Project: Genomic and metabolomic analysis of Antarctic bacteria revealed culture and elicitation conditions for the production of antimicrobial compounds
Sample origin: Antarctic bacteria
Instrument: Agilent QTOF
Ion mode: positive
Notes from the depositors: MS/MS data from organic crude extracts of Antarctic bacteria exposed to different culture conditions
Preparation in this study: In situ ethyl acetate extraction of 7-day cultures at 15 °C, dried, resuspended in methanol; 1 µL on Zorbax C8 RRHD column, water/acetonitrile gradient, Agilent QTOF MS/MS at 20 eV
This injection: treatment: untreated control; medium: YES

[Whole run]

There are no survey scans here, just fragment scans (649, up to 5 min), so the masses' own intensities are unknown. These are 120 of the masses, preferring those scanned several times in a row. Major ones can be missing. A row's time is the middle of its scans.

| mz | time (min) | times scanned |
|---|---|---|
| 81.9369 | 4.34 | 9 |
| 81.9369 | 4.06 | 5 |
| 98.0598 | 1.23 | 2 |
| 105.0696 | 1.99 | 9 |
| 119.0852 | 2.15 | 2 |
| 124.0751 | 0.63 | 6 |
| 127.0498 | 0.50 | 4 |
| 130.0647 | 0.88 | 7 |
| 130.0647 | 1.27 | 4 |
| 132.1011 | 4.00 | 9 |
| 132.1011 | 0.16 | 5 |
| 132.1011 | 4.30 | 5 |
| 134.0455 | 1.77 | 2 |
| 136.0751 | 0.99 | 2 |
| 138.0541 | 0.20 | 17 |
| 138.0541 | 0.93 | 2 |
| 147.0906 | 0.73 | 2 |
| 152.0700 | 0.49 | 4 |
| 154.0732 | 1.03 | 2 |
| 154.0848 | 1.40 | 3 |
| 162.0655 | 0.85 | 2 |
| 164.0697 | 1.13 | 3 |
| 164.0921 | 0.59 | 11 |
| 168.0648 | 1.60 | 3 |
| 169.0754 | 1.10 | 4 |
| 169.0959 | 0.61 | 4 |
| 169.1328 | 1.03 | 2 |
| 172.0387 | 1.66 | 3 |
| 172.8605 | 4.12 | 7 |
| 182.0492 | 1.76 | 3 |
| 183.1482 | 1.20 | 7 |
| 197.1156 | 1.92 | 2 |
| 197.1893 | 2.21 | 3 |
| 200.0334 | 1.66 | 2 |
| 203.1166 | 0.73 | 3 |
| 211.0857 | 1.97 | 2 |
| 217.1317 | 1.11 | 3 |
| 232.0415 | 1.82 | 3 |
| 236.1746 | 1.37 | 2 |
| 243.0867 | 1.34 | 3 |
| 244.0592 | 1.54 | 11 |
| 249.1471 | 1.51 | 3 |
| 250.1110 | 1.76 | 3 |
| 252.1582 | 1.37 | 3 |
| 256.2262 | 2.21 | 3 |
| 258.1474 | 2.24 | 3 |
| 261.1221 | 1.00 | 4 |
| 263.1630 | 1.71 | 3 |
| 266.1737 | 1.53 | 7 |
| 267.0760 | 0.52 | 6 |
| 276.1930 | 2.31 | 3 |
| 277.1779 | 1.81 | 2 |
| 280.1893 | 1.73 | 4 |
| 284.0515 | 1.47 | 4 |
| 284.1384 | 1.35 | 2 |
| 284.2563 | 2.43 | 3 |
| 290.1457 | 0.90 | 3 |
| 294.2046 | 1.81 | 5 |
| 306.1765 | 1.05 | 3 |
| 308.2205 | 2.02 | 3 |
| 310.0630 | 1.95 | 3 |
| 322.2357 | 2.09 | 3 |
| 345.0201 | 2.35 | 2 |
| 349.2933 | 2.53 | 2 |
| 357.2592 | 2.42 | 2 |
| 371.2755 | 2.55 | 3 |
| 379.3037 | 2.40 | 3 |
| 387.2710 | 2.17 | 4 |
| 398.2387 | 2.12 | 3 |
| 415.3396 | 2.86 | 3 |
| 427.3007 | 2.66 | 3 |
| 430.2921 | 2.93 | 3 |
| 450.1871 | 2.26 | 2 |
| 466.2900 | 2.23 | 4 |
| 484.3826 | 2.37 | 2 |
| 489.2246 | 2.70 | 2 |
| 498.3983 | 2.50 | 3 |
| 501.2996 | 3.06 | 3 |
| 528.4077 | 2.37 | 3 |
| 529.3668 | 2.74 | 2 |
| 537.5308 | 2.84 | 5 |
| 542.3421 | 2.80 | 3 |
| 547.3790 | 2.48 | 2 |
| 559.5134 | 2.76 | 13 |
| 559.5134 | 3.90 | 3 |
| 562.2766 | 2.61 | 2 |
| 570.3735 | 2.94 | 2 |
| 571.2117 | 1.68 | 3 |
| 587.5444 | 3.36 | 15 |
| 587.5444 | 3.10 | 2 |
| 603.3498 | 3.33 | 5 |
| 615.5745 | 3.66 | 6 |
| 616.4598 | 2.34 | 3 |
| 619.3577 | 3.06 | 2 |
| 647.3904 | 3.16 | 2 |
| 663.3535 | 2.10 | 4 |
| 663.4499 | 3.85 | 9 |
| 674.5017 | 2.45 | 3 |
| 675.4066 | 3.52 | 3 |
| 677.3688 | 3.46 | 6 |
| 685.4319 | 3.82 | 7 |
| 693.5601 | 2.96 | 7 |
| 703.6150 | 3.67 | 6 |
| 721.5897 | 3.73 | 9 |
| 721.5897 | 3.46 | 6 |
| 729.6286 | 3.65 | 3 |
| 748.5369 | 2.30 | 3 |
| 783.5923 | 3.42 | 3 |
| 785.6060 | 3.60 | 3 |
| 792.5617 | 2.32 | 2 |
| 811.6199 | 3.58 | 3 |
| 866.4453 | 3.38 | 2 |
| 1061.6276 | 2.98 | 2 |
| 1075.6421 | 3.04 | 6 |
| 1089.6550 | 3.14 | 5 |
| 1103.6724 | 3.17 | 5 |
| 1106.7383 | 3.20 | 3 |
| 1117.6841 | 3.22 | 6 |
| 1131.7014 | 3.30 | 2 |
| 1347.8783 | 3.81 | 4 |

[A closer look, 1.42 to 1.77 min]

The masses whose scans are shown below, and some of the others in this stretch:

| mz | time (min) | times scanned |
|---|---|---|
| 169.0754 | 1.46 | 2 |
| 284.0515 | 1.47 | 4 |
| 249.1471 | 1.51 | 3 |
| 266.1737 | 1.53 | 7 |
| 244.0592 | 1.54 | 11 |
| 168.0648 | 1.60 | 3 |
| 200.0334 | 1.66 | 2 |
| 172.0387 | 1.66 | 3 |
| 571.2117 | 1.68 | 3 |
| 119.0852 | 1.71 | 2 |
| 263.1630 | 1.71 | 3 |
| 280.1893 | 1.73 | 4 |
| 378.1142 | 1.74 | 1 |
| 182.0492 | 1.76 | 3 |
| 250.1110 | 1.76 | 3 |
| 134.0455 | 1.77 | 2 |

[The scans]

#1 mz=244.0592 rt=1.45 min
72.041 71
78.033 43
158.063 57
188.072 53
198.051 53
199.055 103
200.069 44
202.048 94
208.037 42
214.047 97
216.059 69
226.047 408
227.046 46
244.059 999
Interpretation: Likely formula C13H9NO4 ([M+H]+, ion C13H10NO4+). A better scan would help confirm this. Estimated probability 0.77.
Peaks: m/z 244.059 C13H10NO4+ (precursor); m/z 226.047 C13H8NO3+; m/z 202.048 C11H8NO3+; m/z 200.069 C12H10NO2+; m/z 188.072 C11H10NO2+; m/z 78.033 C5H4N+

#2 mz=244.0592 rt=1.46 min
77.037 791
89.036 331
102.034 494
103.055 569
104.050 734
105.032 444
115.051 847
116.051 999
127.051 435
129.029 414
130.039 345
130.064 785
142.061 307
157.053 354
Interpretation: Tentative composition C13H10NO4+. A better scan would help confirm this.

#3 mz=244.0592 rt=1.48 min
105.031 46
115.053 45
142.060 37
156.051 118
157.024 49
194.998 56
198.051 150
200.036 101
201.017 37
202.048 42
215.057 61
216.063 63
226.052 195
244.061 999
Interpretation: Tentative composition C13H10NO4+.

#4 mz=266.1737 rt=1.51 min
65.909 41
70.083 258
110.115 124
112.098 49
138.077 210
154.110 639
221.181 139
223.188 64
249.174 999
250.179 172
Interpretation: Tentative composition C15H24NO3+.

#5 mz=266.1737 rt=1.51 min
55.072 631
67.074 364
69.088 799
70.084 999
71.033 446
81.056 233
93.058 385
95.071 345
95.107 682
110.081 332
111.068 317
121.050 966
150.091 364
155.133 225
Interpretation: Tentative composition C15H24NO3+. Much of the strong signal is not assigned to this ion.

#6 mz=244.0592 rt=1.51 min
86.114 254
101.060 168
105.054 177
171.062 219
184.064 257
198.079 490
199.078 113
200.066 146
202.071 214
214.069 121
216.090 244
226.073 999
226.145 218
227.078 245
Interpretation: Tentative composition C13H10NO4+. A better scan would help confirm this.

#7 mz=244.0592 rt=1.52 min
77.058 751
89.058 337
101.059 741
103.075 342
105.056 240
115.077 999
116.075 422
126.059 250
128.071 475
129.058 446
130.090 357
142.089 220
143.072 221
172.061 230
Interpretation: Tentative composition C13H10NO4+. A better scan would help confirm this. Much of the strong signal is not assigned to this ion.

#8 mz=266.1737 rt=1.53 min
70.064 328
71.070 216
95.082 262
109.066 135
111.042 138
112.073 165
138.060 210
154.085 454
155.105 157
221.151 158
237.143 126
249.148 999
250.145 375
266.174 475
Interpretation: Tentative composition C15H24NO3+. Estimated probability 0.81.
Peaks: m/z 266.174 C15H24NO3+ (precursor); m/z 250.145 C14H20NO3+; m/z 249.148 C15H21O3+; m/z 221.151 C14H21O2+; m/z 155.105 C9H15O2+; m/z 154.085 C8H12NO2+; m/z 111.042 C6H7O2+; m/z 109.066 C7H9O+; m/z 70.064 C4H8N+

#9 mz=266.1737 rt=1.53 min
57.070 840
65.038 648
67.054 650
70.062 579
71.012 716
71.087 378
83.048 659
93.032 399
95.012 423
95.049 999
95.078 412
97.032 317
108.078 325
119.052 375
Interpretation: Likely formula C15H23NO3 ([M+H]+, ion C15H24NO3+). Estimated probability 0.81.
Peaks: m/z 95.049 C6H7O+; m/z 95.012 C5H3O2+; m/z 93.032 C6H5O+; m/z 83.048 C5H7O+; m/z 71.087 C5H11+; m/z 71.012 C3H3O2+; m/z 67.054 C5H7+; m/z 65.038 C5H5+; m/z 57.070 C4H9+

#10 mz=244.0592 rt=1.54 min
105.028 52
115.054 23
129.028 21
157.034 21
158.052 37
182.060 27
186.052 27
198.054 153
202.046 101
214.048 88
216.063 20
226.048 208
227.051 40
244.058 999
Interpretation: Tentative composition C13H10NO4+. Estimated probability 0.80.
Peaks: m/z 244.058 C13H10NO4+ (precursor); m/z 226.048 C13H8NO3+; m/z 216.063 C12H10NO3+; m/z 214.048 C12H8NO3+; m/z 198.054 C12H8NO2+; m/z 182.060 C12H8NO+; m/z 115.054 C9H7+

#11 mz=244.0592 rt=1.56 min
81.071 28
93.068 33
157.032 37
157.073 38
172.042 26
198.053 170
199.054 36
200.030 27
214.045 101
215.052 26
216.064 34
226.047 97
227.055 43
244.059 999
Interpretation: Formula candidates: C6H15NO7P+ 0.13. Mass differences fit CO to 216.064, CH2O2 to 198.053. Low-mass fragments fit 81.071 C6H9+.

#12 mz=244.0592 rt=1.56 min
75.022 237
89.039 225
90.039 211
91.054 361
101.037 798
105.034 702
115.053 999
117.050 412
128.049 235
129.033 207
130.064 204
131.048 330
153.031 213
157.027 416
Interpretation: Tentative composition C13H10NO4+. Estimated probability 0.61.
Peaks: m/z 131.048 C9H7O+; m/z 130.064 C9H8N+; m/z 129.033 C9H5O+; m/z 128.049 C9H6N+; m/z 115.053 C9H7+; m/z 105.034 C7H5O+; m/z 101.037 C8H5+; m/z 91.054 C7H7+; m/z 89.039 C7H5+
Possible structures for C13H9NO4 [M+H]+ (probability): 0.14 4-Nitrophenyl benzoate, O=C(Oc1ccc([N+](=O)[O-])cc1)c1ccccc1; 0.06 1-(3H-dioxol-5-yl)-3-phenylpyrrole-2,5-dione, O=C1C=C(c2ccccc2)C(=O)N1C1=CCOO1; 0.03 Cc1cc2cccc(-c3cc(C(=O)O)on3)c2o1; 0.77 something else

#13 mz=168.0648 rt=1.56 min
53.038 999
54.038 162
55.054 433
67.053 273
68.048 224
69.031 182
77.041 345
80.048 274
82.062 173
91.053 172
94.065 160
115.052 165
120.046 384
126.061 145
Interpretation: Likely formula C8H9NO3 ([M+H]+, ion C8H10NO3+). Estimated probability 0.93.
Peaks: m/z 94.065 C6H8N+; m/z 91.053 C7H7+; m/z 80.048 C5H6N+; m/z 68.048 C4H6N+; m/z 67.053 C5H7+; m/z 55.054 C4H7+; m/z 53.038 C4H5+

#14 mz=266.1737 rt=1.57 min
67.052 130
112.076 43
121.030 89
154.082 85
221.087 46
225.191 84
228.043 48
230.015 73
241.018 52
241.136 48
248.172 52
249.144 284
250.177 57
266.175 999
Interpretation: Tentative composition C15H24NO3+. A better scan would help confirm this.

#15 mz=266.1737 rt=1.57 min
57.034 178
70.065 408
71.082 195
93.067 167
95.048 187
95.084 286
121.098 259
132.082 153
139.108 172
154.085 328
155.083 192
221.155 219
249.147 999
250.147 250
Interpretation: Tentative composition C15H24NO3+.

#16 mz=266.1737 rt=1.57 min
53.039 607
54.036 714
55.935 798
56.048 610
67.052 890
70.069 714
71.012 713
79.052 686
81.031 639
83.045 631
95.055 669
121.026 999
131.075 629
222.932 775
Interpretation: Tentative composition C15H24NO3+. Much of the strong signal is not assigned to this ion.

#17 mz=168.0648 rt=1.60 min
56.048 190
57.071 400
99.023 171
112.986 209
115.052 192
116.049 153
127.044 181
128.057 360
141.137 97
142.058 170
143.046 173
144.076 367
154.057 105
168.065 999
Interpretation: Ion formula C8H10NO3+; adduct and structure open. A better scan would help confirm this.

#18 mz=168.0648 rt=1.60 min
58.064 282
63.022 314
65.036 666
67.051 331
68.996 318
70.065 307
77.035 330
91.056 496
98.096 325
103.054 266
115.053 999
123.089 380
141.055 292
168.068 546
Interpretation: Mass differences fit HCN to 141.055. Low-mass fragments fit 70.065 C4H8N+, 58.064 C3H8N+. Possible markers: 70.065 (proline immonium).

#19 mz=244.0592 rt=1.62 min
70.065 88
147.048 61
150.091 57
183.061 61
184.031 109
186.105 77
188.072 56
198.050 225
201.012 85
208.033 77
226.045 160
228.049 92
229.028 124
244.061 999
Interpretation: Tentative composition C13H10NO4+. A better scan would help confirm this.

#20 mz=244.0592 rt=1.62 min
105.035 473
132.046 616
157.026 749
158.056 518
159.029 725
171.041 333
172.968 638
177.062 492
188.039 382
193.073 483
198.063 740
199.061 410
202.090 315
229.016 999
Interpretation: Tentative composition C13H10NO4+. A better scan would help confirm this. Much of the strong signal is not assigned to this ion.

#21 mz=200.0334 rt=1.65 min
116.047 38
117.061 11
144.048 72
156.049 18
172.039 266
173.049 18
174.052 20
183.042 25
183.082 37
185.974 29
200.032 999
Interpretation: Ion formula C11H6NO3+; adduct and structure open. A better scan would help confirm this. Estimated probability 0.97.
Peaks: m/z 200.032 C11H6NO3+ (precursor); m/z 172.039 C10H6NO2+

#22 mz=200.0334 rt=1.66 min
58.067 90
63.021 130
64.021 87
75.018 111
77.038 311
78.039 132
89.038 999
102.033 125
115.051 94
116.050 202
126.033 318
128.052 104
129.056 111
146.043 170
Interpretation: Tentative composition C11H6NO3+. A better scan would help confirm this.

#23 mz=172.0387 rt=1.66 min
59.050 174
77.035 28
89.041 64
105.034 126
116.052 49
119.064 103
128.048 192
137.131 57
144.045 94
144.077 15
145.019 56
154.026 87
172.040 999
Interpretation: Likely formula C10H5NO2 ([M+H]+, ion C10H6NO2+).

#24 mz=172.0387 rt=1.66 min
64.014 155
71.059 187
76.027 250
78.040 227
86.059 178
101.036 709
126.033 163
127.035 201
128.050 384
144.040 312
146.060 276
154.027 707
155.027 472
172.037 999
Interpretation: Mass differences fit CO2 to 128.050, CH2O2 to 126.033.

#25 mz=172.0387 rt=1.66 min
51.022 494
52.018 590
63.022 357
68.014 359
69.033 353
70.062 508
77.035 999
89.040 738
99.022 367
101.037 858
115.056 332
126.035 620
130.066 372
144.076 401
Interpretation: Ion formula C10H6NO2+; adduct and structure open. A better scan would help confirm this.

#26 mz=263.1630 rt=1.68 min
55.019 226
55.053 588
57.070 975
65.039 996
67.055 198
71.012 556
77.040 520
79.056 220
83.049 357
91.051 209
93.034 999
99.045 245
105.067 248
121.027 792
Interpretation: Likely formula C16H22O3 ([M+H]+, ion C16H23O3+). Estimated probability 0.85.
Peaks: m/z 121.027 C7H5O2+; m/z 99.045 C5H7O2+; m/z 93.034 C6H5O+; m/z 83.049 C5H7O+; m/z 71.012 C3H3O2+; m/z 67.055 C5H7+; m/z 65.039 C5H5+; m/z 57.070 C4H9+; m/z 55.053 C4H7+; m/z 55.019 C3H3O+
Possible structures for C16H22O3 [M+H]+ (probability): 0.25 Homosalate, CC1CC(OC(=O)c2ccccc2O)CC(C)(C)C1; 0.04 3-(oxolan-2-yl)-1-(4-propoxyphenyl)propan-1-one, CCCOc1ccc(C(=O)CCC2CCCO2)cc1; 0.71 something else

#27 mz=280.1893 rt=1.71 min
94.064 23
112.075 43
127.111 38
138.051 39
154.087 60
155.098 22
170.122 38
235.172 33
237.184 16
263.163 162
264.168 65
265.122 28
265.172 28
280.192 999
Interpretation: Comes out with scan 26, and together they fit one molecule, C16H22O3, as [M+H]+ there and [M+NH4]+ here. The ion is then C16H26NO3+.
Peaks: m/z 280.192 C16H26NO3+ (precursor); m/z 263.163 C16H23O3+; m/z 237.184 C15H25O2+; m/z 154.087 C8H12NO2+; m/z 127.111 C8H15O+; m/z 112.075 C6H10NO+; m/z 94.064 C6H8N+

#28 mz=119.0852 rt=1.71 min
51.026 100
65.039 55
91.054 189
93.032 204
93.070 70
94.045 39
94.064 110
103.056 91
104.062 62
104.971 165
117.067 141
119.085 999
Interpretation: Ion formula C9H11+; adduct and structure open.

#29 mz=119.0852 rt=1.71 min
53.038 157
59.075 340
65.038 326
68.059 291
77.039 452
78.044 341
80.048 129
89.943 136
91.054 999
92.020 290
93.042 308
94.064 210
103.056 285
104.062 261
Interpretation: Ion formula C9H11+; adduct and structure open. Much of the strong signal is not assigned to this ion.

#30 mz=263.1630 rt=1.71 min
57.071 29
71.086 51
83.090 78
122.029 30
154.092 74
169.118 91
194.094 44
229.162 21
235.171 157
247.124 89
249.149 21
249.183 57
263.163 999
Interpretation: Tentative composition C16H23O3+. A better scan would help confirm this.

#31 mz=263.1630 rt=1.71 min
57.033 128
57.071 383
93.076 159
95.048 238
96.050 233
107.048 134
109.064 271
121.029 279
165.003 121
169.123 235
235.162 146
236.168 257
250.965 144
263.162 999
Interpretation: Likely formula C16H22O3 ([M+H]+, ion C16H23O3+).

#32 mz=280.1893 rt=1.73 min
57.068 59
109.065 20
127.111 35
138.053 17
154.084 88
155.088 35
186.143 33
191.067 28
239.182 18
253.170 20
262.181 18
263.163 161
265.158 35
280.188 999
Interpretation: Appears at about the same time as scan 26, and together they fit one molecule, C16H22O3, as [M+H]+ there and [M+NH4]+ here. So this ion is probably C16H26NO3+.
Peaks: m/z 280.188 C16H26NO3+ (precursor); m/z 263.163 C16H23O3+; m/z 262.181 C16H24NO2+; m/z 154.084 C8H12NO2+; m/z 138.053 C7H8NO2+; m/z 127.111 C8H15O+; m/z 109.065 C7H9O+

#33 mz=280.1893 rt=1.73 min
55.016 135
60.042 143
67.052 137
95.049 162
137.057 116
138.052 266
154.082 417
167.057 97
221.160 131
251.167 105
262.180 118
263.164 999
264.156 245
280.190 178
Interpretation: Comes out with scan 26, and the two masses fit one molecule, C16H22O3, as [M+H]+ there and [M+NH4]+ here. So this ion is probably C16H26NO3+.
Peaks: m/z 280.190 C16H26NO3+ (precursor); m/z 264.156 C15H22NO3+; m/z 263.164 C16H23O3+; m/z 262.180 C16H24NO2+; m/z 95.049 C6H7O+

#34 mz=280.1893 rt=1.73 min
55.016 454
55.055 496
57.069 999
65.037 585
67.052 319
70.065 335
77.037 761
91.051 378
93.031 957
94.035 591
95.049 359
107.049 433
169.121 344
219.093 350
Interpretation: Appears at about the same time as scan 26, and the two masses fit one molecule, C16H22O3, as [M+H]+ there and [M+NH4]+ here. That would make the ion C16H26NO3+.

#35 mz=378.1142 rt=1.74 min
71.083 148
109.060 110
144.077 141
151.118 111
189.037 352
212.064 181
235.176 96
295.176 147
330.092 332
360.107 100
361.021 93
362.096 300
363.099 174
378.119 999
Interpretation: Mass differences fit H2O to 360.107.

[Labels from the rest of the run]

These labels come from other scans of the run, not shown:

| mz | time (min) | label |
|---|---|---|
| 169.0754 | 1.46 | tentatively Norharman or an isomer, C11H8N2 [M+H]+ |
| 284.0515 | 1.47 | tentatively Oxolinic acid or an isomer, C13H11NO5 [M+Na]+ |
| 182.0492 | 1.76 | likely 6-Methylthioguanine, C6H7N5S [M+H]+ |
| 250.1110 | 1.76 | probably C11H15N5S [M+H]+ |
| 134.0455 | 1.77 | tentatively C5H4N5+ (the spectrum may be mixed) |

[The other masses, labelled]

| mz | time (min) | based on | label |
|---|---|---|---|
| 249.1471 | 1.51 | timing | probably [M+H-NH3]+ of the molecule that gives 266.1737 (C15H23NO3) |
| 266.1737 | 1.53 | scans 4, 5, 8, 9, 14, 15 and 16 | probably C15H23NO3 [M+H]+ |
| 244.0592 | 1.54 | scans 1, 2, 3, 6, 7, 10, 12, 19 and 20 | probably C13H9NO4 [M+H]+ |
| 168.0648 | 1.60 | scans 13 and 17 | probably C8H9NO3 [M+H]+ |
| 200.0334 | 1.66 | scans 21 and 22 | probably C11H6NO3+ |
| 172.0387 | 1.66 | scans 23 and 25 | probably C10H5NO2 [M+H]+ |
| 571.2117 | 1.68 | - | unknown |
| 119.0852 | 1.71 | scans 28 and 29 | probably C9H11+ |
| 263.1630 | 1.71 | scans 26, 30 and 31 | probably C16H22O3 [M+H]+ |
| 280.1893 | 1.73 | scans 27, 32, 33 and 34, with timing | probably [M+NH4]+ of the molecule that gives 263.1630 (C16H22O3) |
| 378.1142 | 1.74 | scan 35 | unknown |

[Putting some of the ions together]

- At 1.53 min, 2 masses probably come from one molecule, C15H23NO3: 266.1737 [M+H]+ and 249.1471 [M+H-NH3]+.
- At 1.71 min, 2 masses probably come from one molecule, C16H22O3: 263.1630 [M+H]+ and 280.1893 [M+NH4]+.